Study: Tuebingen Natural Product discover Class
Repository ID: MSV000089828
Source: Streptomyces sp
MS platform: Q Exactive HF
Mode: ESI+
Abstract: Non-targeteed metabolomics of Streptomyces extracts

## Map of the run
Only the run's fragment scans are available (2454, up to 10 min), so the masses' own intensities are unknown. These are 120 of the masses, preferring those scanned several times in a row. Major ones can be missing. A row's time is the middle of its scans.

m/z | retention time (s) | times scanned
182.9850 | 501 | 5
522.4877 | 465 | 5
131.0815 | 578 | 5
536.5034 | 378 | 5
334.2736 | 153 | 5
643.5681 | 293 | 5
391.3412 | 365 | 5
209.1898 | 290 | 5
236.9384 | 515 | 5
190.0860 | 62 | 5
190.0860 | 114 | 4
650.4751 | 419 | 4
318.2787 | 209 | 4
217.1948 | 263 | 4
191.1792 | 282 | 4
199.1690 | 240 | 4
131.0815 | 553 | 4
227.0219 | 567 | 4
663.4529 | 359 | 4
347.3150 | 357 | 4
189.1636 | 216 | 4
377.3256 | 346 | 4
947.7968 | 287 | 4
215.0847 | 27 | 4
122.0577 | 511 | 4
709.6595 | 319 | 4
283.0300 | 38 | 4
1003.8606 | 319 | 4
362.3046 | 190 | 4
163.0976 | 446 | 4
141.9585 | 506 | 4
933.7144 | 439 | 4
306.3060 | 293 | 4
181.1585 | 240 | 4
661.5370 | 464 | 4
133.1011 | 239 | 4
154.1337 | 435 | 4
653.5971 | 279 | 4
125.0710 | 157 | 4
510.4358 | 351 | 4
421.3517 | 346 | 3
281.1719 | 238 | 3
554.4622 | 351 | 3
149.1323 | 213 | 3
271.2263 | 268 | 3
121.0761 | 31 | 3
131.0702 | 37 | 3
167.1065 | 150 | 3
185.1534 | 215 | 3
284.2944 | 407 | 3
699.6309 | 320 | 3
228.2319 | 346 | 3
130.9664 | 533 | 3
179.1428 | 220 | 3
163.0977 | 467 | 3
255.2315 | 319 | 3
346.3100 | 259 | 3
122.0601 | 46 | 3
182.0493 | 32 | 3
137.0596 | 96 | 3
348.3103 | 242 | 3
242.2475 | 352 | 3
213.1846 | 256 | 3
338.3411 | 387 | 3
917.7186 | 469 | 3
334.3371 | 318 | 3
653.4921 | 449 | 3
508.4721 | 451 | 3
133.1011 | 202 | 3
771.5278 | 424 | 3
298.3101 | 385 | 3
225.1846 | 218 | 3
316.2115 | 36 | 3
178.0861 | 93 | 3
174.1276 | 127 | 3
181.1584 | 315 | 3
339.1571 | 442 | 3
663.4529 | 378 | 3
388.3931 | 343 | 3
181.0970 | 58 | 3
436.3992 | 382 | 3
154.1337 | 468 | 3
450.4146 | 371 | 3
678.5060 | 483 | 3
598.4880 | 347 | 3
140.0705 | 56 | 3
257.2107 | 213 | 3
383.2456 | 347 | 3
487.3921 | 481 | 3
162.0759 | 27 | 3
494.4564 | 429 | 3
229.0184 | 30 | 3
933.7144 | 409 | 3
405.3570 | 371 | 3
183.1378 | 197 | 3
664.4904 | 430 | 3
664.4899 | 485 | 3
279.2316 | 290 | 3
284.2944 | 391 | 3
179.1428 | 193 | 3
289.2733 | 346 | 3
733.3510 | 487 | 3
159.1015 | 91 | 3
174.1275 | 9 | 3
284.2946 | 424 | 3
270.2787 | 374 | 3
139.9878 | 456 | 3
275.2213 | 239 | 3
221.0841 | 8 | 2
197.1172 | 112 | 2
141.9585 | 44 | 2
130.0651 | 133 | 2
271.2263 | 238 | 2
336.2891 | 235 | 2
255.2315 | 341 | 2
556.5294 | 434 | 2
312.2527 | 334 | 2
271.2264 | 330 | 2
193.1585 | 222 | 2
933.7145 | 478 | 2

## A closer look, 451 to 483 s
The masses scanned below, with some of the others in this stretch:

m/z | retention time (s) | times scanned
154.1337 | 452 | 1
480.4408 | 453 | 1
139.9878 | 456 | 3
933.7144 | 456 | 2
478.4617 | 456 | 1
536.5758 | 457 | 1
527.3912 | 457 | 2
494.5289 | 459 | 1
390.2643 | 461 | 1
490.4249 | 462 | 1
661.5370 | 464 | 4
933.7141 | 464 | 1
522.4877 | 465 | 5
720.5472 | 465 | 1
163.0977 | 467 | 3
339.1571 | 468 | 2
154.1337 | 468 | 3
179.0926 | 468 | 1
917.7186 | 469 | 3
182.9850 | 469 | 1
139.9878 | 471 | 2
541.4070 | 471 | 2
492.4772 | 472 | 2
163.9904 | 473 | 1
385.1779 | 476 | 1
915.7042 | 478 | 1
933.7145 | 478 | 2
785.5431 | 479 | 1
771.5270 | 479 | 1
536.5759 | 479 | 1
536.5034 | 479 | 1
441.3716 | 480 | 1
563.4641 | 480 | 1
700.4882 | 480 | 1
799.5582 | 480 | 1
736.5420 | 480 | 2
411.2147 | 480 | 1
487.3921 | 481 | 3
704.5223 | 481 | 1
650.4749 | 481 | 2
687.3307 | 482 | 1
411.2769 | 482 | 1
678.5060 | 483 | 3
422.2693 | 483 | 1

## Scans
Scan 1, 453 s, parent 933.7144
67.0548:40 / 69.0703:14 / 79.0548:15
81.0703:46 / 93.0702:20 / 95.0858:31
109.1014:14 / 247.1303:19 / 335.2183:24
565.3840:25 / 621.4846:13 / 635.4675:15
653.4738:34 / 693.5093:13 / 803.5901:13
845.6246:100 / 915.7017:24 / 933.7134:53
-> Tentative composition C57H98NaO8+.
Peak formulas, by exact mass: 933.7134 = C57H98NaO8+ (precursor); 247.1303 = C13H20NaO3+; 109.1014 = C8H13+; 95.0858 = C7H11+; 93.0702 = C7H9+; 81.0703 = C6H9+; 79.0548 = C6H7+; 69.0703 = C5H9+; 67.0548 = C5H7+

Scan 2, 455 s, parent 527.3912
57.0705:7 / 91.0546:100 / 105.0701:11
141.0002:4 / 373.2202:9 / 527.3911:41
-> Formula candidates: C28H56NaO7+ 0.63; C34H55O2S+ 0.15. If right, neutral C28H56O7, [M+Na]+. If C28H56NaO7+: fragments: 373.2202 C17H34NaO7+, 105.0701 C8H9+, 91.0546 C7H7+, 57.0705 C4H9+. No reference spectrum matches.

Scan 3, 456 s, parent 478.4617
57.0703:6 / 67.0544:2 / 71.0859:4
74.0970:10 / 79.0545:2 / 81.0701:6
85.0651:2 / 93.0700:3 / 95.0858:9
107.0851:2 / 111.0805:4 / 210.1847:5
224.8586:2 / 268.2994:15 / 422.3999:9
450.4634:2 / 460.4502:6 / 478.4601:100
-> Tentative composition C31H60NO2+.
Peak formulas, by exact mass: 478.4601 = C31H60NO2+ (precursor); 422.3999 = C27H52NO2+ loss of C4H8; 210.1847 = C13H24NO+; 111.0805 = C7H11O+; 107.0851 = C8H11+; 95.0858 = C7H11+; 93.0700 = C7H9+; 85.0651 = C5H9O+; 81.0701 = C6H9+; 79.0545 = C6H7+; 74.0970 = C4H12N+; 71.0859 = C5H11+; 67.0544 = C5H7+; 57.0703 = C4H9+

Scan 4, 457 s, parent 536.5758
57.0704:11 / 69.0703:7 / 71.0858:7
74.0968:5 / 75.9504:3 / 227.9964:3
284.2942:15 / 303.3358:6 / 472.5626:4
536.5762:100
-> Likely formula C36H73NO ([M+H]+, ion C36H74NO+).

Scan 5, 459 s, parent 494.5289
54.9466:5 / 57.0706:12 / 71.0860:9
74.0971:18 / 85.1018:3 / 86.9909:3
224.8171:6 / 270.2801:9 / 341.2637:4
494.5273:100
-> By mass alone: 85.1018 C6H13+, 71.0860 C5H11+. Formula: undetermined. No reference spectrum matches.

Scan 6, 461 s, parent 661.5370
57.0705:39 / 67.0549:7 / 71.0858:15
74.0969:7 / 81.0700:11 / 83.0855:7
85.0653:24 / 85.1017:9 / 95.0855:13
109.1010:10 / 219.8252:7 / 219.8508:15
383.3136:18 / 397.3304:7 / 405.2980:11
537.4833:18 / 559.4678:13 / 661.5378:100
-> Tentative composition C39H74NaO6+.
Peak formulas, by exact mass: 661.5378 = C39H74NaO6+ (precursor); 405.2980 = C23H42NaO4+; 397.3304 = C22H46NaO4+; 383.3136 = C21H44NaO4+; 109.1010 = C8H13+; 95.0855 = C7H11+; 85.1017 = C6H13+; 85.0653 = C5H9O+; 83.0855 = C6H11+; 81.0700 = C6H9+; 71.0858 = C5H11+; 67.0549 = C5H7+; 57.0705 = C4H9+

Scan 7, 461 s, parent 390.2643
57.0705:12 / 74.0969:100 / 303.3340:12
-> By mass alone: 74.0969 C4H12N+. Formula candidates: C23H36NO4+ 0.25. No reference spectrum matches.

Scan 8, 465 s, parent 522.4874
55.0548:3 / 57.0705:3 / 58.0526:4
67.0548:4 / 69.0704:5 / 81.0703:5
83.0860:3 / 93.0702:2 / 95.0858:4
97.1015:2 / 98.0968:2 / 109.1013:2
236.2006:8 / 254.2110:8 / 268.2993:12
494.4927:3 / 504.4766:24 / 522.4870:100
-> By mass alone: 109.1013 C8H13+, 98.0968 C6H12N+, 97.1015 C7H13+, 95.0858 C7H11+, 93.0702 C7H9+, 83.0860 C6H11+, 81.0703 C6H9+, 69.0704 C5H9+, 67.0548 C5H7+. Formula: undetermined. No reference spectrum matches.

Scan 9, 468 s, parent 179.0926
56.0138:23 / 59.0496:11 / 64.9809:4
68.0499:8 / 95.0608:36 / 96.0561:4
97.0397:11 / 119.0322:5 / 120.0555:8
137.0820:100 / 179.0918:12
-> Likely formula C8H10N4O ([M+H]+, ion C8H11N4O+).
Peak formulas, by exact mass: 179.0918 = C8H11N4O+ (precursor); 137.0820 = C6H9N4+ loss of C2H2O; 120.0555 = C6H6N3+ loss of C2H5NO; 97.0397 = C4H5N2O+ loss of C4H6N2; 96.0561 = C4H6N3+ loss of C4H5NO; 95.0608 = C5H7N2+ loss of C3H4N2O; 68.0499 = C4H6N+ loss of C4H5N3O; 59.0496 = C3H7O+ loss of C5H4N4; 56.0138 = C2H2NO+ loss of C6H9N3

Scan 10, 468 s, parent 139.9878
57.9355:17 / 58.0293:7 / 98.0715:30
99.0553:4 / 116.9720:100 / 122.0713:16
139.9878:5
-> Formula: undetermined. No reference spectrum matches.

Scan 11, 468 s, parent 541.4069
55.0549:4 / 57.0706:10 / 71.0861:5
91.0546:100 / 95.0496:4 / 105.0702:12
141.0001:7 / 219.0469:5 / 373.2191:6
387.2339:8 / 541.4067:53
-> By mass alone: 105.0702 C8H9+, 91.0546 C7H7+, 71.0861 C5H11+. Often a marker: 91.0546 (benzyl or tropylium); isomers are possible. Formula: undetermined. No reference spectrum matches.

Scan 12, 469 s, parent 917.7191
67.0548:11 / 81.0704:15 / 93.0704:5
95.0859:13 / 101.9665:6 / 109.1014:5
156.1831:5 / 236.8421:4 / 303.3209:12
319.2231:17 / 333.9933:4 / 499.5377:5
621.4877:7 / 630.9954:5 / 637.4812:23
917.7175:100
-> Tentative composition C57H98NaO7+. A better scan would help confirm this.
Peak formulas, by exact mass: 917.7175 = C57H98NaO7+ (precursor); 637.4812 = C39H66NaO5+; 109.1014 = C8H13+; 95.0859 = C7H11+; 93.0704 = C7H9+; 81.0704 = C6H9+; 67.0548 = C5H7+

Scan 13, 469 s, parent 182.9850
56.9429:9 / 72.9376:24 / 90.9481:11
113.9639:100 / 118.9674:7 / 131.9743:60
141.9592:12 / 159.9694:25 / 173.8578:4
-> Likely inorganic or metal-containing ion.

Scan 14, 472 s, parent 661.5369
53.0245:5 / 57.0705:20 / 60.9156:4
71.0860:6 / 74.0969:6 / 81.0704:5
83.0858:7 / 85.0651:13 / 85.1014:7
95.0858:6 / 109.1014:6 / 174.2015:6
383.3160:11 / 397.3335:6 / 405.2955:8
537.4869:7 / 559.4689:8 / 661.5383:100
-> Tentative composition C39H74NaO6+.
Peak formulas, by exact mass: 661.5383 = C39H74NaO6+ (precursor); 537.4869 = C32H66NaO4+ loss of C7H8O2; 383.3160 = C23H43O4+; 109.1014 = C8H13+; 95.0858 = C7H11+; 85.1014 = C6H13+; 85.0651 = C5H9O+; 83.0858 = C6H11+; 81.0704 = C6H9+; 71.0860 = C5H11+; 57.0705 = C4H9+

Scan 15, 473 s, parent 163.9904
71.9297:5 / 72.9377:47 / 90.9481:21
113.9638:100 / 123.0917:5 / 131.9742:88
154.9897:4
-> Likely inorganic or metal-containing ion.

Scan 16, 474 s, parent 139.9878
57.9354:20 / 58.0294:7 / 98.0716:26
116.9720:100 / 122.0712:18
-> Formula: undetermined. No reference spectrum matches.

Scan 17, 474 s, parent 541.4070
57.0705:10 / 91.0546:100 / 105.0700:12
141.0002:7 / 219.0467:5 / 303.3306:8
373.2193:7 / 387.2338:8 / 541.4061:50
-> By mass alone: 105.0700 C8H9+, 91.0546 C7H7+, 57.0705 C4H9+. Often a marker: 91.0546 (benzyl or tropylium); isomers are possible. Formula: undetermined. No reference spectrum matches.

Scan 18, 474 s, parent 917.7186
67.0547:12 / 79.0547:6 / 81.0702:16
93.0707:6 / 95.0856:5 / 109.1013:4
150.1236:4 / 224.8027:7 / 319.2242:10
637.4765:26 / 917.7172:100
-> Tentative composition C57H98NaO7+. Likely class: Glycerolipids.
Peak formulas, by exact mass: 917.7172 = C57H98NaO7+ (precursor); 319.2242 = C18H32NaO3+; 109.1013 = C8H13+; 95.0856 = C7H11+; 93.0707 = C7H9+; 81.0702 = C6H9+; 79.0547 = C6H7+; 67.0547 = C5H7+

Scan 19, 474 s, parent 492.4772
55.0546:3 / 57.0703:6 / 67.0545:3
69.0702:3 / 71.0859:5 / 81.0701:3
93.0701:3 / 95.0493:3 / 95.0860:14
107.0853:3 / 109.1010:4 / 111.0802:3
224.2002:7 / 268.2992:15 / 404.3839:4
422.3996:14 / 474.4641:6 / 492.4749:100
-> By mass alone: 111.0802 C7H11O+, 109.1010 C8H13+, 95.0860 C7H11+, 95.0493 C6H7O+, 93.0701 C7H9+, 81.0701 C6H9+, 71.0859 C5H11+, 69.0702 C5H9+, 67.0545 C5H7+, 57.0703 C4H9+, 55.0546 C4H7+. Formula: undetermined. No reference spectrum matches.

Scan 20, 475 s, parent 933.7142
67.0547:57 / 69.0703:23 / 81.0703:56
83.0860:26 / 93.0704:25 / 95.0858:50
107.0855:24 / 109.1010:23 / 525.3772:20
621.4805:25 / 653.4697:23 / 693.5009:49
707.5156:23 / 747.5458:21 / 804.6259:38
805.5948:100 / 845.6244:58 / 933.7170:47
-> Tentative composition C57H98NaO8+.
Peak formulas, by exact mass: 933.7170 = C57H98NaO8+ (precursor); 805.5948 = C49H82NaO7+ loss of C8H16O; 804.6259 = C50H85NaO6+•; 525.3772 = C28H54NaO7+; 109.1010 = C8H13+; 107.0855 = C8H11+; 95.0858 = C7H11+; 93.0704 = C7H9+; 83.0860 = C6H11+; 81.0703 = C6H9+; 69.0703 = C5H9+; 67.0547 = C5H7+

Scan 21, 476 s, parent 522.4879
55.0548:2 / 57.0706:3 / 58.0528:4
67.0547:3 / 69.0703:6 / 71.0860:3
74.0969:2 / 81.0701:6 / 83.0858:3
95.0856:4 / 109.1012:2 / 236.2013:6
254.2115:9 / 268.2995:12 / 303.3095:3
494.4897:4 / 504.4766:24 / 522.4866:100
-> By mass alone: 109.1012 C8H13+, 95.0856 C7H11+, 83.0858 C6H11+, 81.0701 C6H9+, 74.0969 C4H12N+, 71.0860 C5H11+, 69.0703 C5H9+, 67.0547 C5H7+, 55.0548 C4H7+. Formula: undetermined. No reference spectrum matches.

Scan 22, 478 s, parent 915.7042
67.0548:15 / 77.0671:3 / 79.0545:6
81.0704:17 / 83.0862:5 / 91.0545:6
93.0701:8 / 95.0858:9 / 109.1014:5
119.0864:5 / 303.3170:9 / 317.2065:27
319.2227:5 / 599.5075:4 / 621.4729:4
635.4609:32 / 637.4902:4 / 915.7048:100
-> Tentative composition C57H96NaO7+.

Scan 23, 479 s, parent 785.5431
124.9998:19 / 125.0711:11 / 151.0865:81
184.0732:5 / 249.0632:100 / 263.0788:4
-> By mass alone: 151.0865 C8H11N2O+, 125.0711 C6H9N2O+. Formula: undetermined. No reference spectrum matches.

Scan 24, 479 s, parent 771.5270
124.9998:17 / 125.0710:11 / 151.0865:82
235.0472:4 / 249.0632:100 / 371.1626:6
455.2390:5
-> By mass alone: 151.0865 C8H11N2O+, 125.0710 C6H9N2O+. Formula: undetermined. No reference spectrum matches.

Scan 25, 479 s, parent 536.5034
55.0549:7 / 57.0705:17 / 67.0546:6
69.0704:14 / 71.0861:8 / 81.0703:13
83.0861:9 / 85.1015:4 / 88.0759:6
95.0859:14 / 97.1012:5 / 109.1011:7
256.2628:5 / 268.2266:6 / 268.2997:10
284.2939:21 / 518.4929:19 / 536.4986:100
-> By mass alone: 109.1011 C8H13+, 97.1012 C7H13+, 95.0859 C7H11+, 88.0759 C4H10NO+, 85.1015 C6H13+, 83.0861 C6H11+, 81.0703 C6H9+, 71.0861 C5H11+, 69.0704 C5H9+, 67.0546 C5H7+, 57.0705 C4H9+. Formula: undetermined. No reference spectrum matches.

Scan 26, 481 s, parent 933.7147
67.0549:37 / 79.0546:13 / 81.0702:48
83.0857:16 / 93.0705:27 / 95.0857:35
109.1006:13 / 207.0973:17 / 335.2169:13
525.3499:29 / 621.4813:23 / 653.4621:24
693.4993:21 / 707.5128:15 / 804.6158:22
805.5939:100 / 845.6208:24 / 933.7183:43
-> Tentative composition C57H98NaO8+. Another ion of the same compound would help confirm this.

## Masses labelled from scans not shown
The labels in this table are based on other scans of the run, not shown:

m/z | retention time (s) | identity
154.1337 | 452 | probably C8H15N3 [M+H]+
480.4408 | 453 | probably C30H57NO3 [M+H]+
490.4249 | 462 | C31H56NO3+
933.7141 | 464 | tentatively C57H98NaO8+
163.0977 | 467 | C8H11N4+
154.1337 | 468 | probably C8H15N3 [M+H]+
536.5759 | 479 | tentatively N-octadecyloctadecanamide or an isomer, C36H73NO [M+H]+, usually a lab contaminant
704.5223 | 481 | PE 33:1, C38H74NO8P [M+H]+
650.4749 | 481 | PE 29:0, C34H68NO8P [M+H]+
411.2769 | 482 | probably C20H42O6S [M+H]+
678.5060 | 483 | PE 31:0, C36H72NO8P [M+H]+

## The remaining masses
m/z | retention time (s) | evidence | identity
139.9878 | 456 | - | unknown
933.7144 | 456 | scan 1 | tentatively C57H98NaO8+
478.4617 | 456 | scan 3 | tentatively C31H60NO2+
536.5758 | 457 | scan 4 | probably C36H73NO [M+H]+
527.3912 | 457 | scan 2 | unknown
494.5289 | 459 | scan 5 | unknown
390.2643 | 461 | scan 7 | unknown
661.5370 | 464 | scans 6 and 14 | tentatively C39H74NaO6+
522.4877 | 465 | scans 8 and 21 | unknown
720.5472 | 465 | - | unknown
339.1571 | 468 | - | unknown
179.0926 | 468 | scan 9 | probably C8H10N4O [M+H]+
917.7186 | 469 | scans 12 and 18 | tentatively C57H98NaO7+
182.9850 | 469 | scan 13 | probably an inorganic or metal-containing ion
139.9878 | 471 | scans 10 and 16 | unknown
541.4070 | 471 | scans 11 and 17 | unknown
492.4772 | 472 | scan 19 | unknown
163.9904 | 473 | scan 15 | probably an inorganic or metal-containing ion
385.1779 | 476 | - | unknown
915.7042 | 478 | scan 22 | tentatively C57H96NaO7+
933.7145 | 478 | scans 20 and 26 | tentatively C57H98NaO8+
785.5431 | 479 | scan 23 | unknown
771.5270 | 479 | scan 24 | unknown
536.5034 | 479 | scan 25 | unknown
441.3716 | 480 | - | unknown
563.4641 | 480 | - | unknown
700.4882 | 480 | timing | probably [M+Na]+ of the molecule that gives 678.5060 (PE 31:0)
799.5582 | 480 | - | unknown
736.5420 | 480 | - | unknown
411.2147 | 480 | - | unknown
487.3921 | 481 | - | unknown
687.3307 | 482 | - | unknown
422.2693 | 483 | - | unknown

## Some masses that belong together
- At 483 s, 2 masses probably come from one molecule, PE 31:0 (C36H72NO8P): 678.5060 [M+H]+ and 700.4882 [M+Na]+.